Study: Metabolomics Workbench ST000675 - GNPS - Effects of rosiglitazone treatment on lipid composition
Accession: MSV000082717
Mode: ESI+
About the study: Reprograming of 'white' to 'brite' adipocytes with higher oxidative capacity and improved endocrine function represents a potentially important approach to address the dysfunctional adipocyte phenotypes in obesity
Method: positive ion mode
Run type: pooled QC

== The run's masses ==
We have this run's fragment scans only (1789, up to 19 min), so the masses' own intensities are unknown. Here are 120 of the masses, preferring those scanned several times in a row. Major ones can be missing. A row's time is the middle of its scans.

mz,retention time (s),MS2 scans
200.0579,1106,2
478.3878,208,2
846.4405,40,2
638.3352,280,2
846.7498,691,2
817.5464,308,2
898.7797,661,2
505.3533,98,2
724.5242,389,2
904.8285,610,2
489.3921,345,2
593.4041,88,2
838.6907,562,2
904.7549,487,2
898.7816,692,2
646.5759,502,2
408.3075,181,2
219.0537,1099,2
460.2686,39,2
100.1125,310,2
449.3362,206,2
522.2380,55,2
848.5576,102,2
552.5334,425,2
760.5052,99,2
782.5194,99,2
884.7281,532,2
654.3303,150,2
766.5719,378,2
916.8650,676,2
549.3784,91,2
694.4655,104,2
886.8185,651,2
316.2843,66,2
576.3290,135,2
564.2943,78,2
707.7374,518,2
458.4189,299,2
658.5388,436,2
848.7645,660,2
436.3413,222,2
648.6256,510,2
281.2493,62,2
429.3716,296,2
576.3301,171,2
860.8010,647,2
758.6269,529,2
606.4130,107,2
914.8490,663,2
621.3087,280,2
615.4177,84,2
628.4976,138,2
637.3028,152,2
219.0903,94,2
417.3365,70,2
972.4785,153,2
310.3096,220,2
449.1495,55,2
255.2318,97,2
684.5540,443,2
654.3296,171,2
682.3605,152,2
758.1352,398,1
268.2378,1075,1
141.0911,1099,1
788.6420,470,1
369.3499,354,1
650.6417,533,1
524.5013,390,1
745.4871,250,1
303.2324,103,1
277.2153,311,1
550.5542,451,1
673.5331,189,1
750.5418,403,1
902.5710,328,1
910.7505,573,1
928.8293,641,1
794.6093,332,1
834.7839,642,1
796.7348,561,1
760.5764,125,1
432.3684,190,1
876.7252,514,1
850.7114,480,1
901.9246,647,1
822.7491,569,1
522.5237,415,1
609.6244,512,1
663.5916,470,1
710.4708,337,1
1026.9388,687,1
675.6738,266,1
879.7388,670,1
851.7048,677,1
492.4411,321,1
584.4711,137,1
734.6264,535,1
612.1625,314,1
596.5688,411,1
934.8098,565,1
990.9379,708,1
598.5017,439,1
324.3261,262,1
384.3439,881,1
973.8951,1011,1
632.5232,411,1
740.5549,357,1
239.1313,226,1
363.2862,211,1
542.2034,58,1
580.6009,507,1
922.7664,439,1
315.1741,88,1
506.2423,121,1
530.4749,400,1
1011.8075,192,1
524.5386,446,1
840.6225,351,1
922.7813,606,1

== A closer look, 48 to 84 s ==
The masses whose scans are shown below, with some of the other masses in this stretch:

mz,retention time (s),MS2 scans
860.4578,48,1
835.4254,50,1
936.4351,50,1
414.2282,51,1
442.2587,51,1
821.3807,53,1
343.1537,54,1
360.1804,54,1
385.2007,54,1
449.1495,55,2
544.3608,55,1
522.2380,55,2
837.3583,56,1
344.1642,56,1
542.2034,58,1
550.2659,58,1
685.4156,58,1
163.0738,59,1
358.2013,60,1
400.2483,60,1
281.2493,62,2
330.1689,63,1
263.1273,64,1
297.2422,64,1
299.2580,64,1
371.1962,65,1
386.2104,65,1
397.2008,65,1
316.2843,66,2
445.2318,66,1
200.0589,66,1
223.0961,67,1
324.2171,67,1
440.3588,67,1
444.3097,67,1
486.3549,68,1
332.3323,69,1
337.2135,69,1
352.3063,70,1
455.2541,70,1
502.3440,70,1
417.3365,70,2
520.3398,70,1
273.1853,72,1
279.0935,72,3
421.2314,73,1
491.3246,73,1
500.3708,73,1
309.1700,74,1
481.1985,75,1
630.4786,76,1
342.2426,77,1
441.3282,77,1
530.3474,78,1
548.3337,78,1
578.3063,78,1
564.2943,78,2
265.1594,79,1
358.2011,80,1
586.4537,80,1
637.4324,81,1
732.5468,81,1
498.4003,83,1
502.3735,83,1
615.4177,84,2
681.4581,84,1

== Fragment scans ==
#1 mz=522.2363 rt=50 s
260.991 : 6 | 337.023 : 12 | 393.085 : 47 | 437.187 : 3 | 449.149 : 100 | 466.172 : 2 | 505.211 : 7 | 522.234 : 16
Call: Candidate ion formulas, none certain: C23H40NO10S+, score 0.38.

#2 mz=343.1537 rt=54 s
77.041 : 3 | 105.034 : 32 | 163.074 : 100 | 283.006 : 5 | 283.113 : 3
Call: [M+H]+ of C20H22O5; best candidate, uncertain: Di(propylene glycol) dibenzoate, CC(COCC(C)OC(=O)c1ccccc1)OC(=O)c1ccccc1. Confidence 0.69. Class: Benzene and substituted derivatives.
Fragment ions:
- 105.034 C7H5O+
- 163.074 C10H11O2+
Candidates for C20H22O5 [M+H]+, with the chance of each:
- Di(propylene glycol) dibenzoate, CC(COCC(C)OC(=O)c1ccccc1)OC(=O)c1ccccc1 0.69
- 2-(2-benzoyloxypropoxy)propyl benzoate, CC(COC(=O)c1ccccc1)OCC(C)OC(=O)c1ccccc1 0.09
- 3-(3-benzoyloxypropoxy)propyl benzoate, O=C(OCCCOCCCOC(=O)c1ccccc1)c1ccccc1 0.08
- 2-(1-benzoyloxypropan-2-yloxy)propyl benzoate, CC(COC(=O)c1ccccc1)OC(C)COC(=O)c1ccccc1 0.08
- none of these 0.06

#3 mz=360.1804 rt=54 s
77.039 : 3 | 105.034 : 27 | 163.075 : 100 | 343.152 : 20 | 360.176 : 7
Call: Comes out with scan 2, and the two masses fit one molecule, C20H22O5, as [M+H]+ there and [M+NH4]+ here. [M+NH4]+ of C20H22O5; a weak lead is Di(propylene glycol) dibenzoate, CC(COCC(C)OC(=O)c1ccccc1)OC(=O)c1ccccc1 or something close to it. Confidence 0.58.
Fragment ions:
- 105.034 C7H5O+
- 163.075 C10H11O2+
- 343.152 C20H23O5+
Candidates for C20H22O5 [M+NH4]+, with the chance of each:
- Di(propylene glycol) dibenzoate, CC(COCC(C)OC(=O)c1ccccc1)OC(=O)c1ccccc1 0.40
- 3-(3-benzoyloxypropoxy)propyl benzoate, O=C(OCCCOCCCOC(=O)c1ccccc1)c1ccccc1 0.08
- 2-(2-benzoyloxypropoxy)propyl benzoate, CC(COC(=O)c1ccccc1)OCC(C)OC(=O)c1ccccc1 0.04
- 2-(1-benzoyloxypropan-2-yloxy)propyl benzoate, CC(COC(=O)c1ccccc1)OC(C)COC(=O)c1ccccc1 0.03
- none of these 0.45

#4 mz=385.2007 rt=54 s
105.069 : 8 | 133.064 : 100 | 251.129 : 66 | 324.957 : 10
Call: C23H29O5+; most likely C23H28O5 as [M+H]+. No structure assigned. Confidence 0.86.
Fragment ions:
- 105.069 C8H9+
- 133.064 C9H9O+
- 251.129 C14H19O4+

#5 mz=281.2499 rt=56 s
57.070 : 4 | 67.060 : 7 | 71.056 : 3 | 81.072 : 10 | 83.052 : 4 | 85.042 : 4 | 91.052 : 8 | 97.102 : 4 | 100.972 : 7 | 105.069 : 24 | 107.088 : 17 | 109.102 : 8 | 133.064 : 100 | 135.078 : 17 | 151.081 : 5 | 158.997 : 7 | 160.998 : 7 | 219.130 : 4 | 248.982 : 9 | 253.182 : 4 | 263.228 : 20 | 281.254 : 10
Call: By mass alone: 109.102 C8H13+.

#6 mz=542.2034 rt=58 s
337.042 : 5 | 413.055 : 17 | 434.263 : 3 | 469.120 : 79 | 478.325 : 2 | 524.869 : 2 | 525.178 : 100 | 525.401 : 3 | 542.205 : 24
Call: Mass differences fit NH3 to 525.178. Candidate ion formulas, none certain: C34H28N3O4+, score 0.25.

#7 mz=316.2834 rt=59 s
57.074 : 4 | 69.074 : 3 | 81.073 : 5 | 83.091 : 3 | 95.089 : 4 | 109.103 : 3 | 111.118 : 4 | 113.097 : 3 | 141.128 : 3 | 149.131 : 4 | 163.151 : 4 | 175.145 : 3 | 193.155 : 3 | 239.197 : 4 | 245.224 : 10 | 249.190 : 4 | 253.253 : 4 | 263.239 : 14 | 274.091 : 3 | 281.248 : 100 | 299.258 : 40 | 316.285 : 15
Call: Mass differences fit NH3 to 299.258, H2O + NH3 to 281.248. Candidate ion formulas, none certain: C18H38NO3+, score 0.74. If C18H38NO3+: assigned product ions: 299.258 C18H35O3+, 281.248 C18H33O2+.

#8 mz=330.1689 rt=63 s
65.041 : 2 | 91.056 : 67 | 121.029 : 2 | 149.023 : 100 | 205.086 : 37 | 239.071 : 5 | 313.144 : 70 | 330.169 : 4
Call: [M+NH4]+ of C19H20O4: Benzyl butyl phthalate, CCCCOC(=O)c1ccccc1C(=O)OCc1ccccc1, or an isomer much like it. Confidence 0.99.
Fragment ions:
- 149.023 C8H5O3+
- 205.086 C12H13O3+
- 313.144 C19H21O4+
- 330.169 precursor

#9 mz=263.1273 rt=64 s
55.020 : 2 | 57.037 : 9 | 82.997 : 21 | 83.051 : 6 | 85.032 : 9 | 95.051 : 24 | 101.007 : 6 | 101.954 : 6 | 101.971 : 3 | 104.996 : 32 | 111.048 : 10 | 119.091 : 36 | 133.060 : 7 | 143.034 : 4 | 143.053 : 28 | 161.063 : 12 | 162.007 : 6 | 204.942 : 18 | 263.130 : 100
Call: Tentative composition C15H19O4+. This spectrum alone may not be enough to confirm it.

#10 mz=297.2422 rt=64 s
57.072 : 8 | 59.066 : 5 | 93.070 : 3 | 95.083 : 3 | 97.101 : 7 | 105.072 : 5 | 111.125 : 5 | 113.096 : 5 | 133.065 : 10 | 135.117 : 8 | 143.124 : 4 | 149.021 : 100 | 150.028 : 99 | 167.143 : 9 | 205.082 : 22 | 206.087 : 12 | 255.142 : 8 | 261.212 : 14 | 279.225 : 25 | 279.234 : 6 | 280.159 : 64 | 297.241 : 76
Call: Tentative composition C18H33O3+. This spectrum alone may not be enough to confirm it. Much of the strong signal is not assigned to this ion.

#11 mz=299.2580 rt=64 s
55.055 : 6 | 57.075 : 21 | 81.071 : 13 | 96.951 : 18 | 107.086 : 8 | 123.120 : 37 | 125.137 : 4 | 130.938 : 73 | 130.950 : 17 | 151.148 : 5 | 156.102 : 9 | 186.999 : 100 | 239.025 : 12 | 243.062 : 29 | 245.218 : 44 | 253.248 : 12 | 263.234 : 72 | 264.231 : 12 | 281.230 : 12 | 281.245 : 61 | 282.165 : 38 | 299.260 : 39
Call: Composition C18H35O3+; not identified further. This scan alone may not settle the call. Much of the strong signal is not assigned to this ion.

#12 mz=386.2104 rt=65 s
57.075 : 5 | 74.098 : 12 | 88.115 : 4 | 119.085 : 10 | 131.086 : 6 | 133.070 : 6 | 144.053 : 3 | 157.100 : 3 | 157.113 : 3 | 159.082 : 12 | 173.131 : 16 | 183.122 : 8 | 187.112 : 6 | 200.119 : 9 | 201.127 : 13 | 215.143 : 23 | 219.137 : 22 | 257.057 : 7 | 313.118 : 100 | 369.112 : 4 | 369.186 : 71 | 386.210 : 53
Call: Mass differences fit NH3 to 369.186. By mass alone: 131.086 C10H11+, 119.085 C9H11+.

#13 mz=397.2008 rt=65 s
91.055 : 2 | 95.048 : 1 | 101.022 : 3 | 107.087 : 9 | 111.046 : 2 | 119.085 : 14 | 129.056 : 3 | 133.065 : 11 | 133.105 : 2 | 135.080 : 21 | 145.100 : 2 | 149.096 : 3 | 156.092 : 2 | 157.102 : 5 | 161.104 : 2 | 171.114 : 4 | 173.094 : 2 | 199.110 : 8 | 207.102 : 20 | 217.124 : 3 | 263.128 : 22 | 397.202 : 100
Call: Tentative composition C24H29O5+. Confidence 0.58.
Fragment ions:
- 91.055 C7H7+
- 95.048 C6H7O+
- 119.085 C9H11+
- 133.065 C9H9O+
- 135.080 C9H11O+
- 149.096 C10H13O+
- 199.110 C14H15O+
- 207.102 C12H15O3+
- 263.128 C15H19O4+
- 397.202 precursor
Candidates for C24H30O6 [M+H-H2O]+, with the chance of each:
- Dimethyldibenzylidene sorbitol, Cc1ccc(C2OC3COC(c4ccc(C)c(C)c4)OC3C(C(O)CO)O2)cc1C 0.10
- Cc1cc(C)cc(C2OC3COC(c4cc(C)cc(C)c4)OC3C(C(O)CO)O2)c1 0.03
- none of these 0.87

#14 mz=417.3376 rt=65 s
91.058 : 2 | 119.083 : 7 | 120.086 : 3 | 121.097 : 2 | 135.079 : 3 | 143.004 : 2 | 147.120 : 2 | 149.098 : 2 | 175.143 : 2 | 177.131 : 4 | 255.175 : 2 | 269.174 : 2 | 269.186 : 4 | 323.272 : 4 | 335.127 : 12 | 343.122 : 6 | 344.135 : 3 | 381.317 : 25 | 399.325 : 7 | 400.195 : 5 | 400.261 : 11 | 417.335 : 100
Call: Tentative composition C27H45O3+. This scan alone may not settle the call.

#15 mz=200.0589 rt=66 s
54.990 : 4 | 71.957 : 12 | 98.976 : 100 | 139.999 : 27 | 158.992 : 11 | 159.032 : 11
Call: Reads as calcium adduct ion (CaC7H14NO3+). Confidence 0.58.

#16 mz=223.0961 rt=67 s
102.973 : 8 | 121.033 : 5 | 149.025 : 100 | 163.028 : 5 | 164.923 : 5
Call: Composition C12H15O4+; not identified further. This scan alone may not settle the call. Much of the strong signal is not assigned to this ion.

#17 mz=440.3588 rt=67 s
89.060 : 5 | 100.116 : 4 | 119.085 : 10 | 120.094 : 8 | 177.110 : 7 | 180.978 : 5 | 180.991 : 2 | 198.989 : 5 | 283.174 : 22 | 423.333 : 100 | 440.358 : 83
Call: [M+NH4]+ of C22H46O7; a weak lead is CCCCCCCCCCOCCOCCOCCOCCOCCOCCO or something close to it. Confidence 0.52.
Fragment ions:
- 89.060 C4H9O2+
- 119.085 C9H11+
- 283.174 C12H27O7+
- 423.333 C22H47O7+
- 440.358 precursor

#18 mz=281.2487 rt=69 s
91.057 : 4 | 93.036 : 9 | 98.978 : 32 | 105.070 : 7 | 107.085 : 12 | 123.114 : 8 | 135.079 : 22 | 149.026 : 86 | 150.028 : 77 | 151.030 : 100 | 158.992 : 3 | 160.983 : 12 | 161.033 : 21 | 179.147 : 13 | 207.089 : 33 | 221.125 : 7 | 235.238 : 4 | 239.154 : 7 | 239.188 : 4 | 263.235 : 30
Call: By mass alone: 107.085 C8H11+.

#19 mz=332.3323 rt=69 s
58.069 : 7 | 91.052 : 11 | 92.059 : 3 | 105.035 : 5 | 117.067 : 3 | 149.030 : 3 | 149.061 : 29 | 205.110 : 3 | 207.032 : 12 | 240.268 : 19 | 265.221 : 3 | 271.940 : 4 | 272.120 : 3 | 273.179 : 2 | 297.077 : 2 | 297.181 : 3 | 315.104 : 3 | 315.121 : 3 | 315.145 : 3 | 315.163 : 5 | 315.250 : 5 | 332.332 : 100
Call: Tentative composition C23H42N+. This scan alone may not settle the call.

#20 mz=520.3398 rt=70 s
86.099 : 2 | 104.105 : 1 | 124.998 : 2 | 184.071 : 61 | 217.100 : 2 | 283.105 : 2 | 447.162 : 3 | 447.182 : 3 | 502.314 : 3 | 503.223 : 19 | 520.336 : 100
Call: Composition C26H51NO7P+; not identified further.

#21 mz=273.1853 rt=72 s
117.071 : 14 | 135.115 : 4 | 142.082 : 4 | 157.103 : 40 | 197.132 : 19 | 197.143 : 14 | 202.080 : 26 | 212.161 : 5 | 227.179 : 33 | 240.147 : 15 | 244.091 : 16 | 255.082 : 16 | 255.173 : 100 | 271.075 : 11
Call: Tentative composition C18H25O2+.

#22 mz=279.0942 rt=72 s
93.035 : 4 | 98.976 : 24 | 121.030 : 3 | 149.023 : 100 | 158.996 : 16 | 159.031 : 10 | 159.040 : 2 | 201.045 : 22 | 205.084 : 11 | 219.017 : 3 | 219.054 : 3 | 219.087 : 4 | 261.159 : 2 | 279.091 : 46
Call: Composition C18H16OP+; not identified further. Much of the strong signal is not assigned to this ion.

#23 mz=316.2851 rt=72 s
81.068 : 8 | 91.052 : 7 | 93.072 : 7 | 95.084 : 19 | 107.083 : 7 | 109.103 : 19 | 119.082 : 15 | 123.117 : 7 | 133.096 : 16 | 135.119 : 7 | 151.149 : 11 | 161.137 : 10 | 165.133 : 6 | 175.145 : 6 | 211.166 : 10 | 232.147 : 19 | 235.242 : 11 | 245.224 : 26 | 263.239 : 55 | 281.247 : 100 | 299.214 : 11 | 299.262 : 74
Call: No annotation.

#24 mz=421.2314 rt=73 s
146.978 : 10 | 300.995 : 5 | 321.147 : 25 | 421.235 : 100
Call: Tentative composition C18H39NaO7P+. This scan alone may not settle the call.

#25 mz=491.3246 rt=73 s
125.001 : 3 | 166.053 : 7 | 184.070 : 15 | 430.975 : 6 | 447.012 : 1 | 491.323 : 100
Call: Tentative composition C24H48N2O6P+. This scan alone may not settle the call.

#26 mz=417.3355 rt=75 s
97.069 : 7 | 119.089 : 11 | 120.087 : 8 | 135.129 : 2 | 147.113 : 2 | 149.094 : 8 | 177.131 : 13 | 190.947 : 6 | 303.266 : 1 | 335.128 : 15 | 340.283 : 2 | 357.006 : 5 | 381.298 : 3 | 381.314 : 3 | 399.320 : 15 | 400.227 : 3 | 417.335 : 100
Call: C27H45O3+; most likely C27H44O3 as [M+H]+. No structure assigned.

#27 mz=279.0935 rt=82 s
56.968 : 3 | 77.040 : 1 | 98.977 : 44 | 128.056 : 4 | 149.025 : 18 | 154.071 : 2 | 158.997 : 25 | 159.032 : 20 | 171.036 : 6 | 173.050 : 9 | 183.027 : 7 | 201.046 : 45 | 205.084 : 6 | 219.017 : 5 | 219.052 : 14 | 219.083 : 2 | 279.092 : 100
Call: [M+H]+ of C18H15OP: Triphenylphosphine oxide, O=P(c1ccccc1)(c1ccccc1)c1ccccc1, or an isomer much like it.

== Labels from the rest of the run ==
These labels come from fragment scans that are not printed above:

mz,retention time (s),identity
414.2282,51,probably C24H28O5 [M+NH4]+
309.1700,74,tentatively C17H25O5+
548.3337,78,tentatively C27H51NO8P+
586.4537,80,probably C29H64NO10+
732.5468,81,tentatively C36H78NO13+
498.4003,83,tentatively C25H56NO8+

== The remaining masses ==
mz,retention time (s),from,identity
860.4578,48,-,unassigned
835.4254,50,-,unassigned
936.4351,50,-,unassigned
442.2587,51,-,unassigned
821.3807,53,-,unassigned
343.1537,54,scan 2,"tentatively Di(propylene glycol) dibenzoate, C20H22O5 [M+H]+, usually a lab contaminant"
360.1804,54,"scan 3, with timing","probably [M+NH4]+ of the molecule that gives 343.1537 (tentatively Di(propylene glycol) dibenzoate), usually a lab contaminant"
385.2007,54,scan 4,probably C23H28O5 [M+H]+
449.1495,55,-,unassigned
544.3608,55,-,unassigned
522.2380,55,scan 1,unassigned
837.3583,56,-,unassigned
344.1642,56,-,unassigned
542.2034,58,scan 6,unassigned
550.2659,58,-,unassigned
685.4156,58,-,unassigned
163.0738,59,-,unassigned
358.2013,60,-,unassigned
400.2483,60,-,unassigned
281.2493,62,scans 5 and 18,unassigned
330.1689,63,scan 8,"Benzyl butyl phthalate or an isomer, C19H20O4 [M+NH4]+, usually a lab contaminant"
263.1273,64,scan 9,tentatively C15H19O4+
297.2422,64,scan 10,tentatively C18H33O3+ (the spectrum may be mixed)
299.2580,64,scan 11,probably C18H35O3+ (the spectrum may be mixed)
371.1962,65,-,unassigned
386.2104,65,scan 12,unassigned
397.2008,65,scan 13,tentatively C24H29O5+
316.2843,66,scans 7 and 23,unassigned
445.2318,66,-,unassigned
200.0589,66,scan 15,probably a calcium adduct ion
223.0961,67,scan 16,probably C12H15O4+ (the spectrum may be mixed)
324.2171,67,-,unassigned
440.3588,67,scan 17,"tentatively CCCCCCCCCCOCCOCCOCCOCCOCCOCCO or an isomer, C22H46O7 [M+NH4]+, usually a lab contaminant"
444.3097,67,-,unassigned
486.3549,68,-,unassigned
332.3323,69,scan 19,tentatively C23H42N+
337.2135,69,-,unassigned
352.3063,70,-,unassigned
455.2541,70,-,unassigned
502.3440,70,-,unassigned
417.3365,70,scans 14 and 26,probably C27H44O3 [M+H]+
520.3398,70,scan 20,probably C26H51NO7P+
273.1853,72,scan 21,tentatively C18H25O2+
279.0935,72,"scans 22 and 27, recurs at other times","likely Triphenylphosphine oxide or an isomer, C18H15OP [M+H]+, usually a lab contaminant (perhaps background, or a peak's tail)"
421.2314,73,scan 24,tentatively C18H39NaO7P+
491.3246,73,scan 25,tentatively C24H48N2O6P+
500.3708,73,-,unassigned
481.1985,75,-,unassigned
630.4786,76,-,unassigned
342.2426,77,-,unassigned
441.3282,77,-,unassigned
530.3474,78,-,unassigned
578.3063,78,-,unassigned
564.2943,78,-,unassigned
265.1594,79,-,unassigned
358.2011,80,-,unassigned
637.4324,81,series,"likely a PEG-type polymer or detergent, one of a series with steps of C2H4O"
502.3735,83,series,"likely a PEG-type polymer or detergent, one of a series with steps of C2H4O"
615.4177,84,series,"likely a PEG-type polymer or detergent, one of a series with steps of C2H4O"
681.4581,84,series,"likely a PEG-type polymer or detergent, one of a series with steps of C2H4O"

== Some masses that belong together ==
- At 54 s, 2 masses probably come from one molecule, tentatively Di(propylene glycol) dibenzoate (C20H22O5), usually a lab contaminant: 343.1537 [M+H]+ and 360.1804 [M+NH4]+.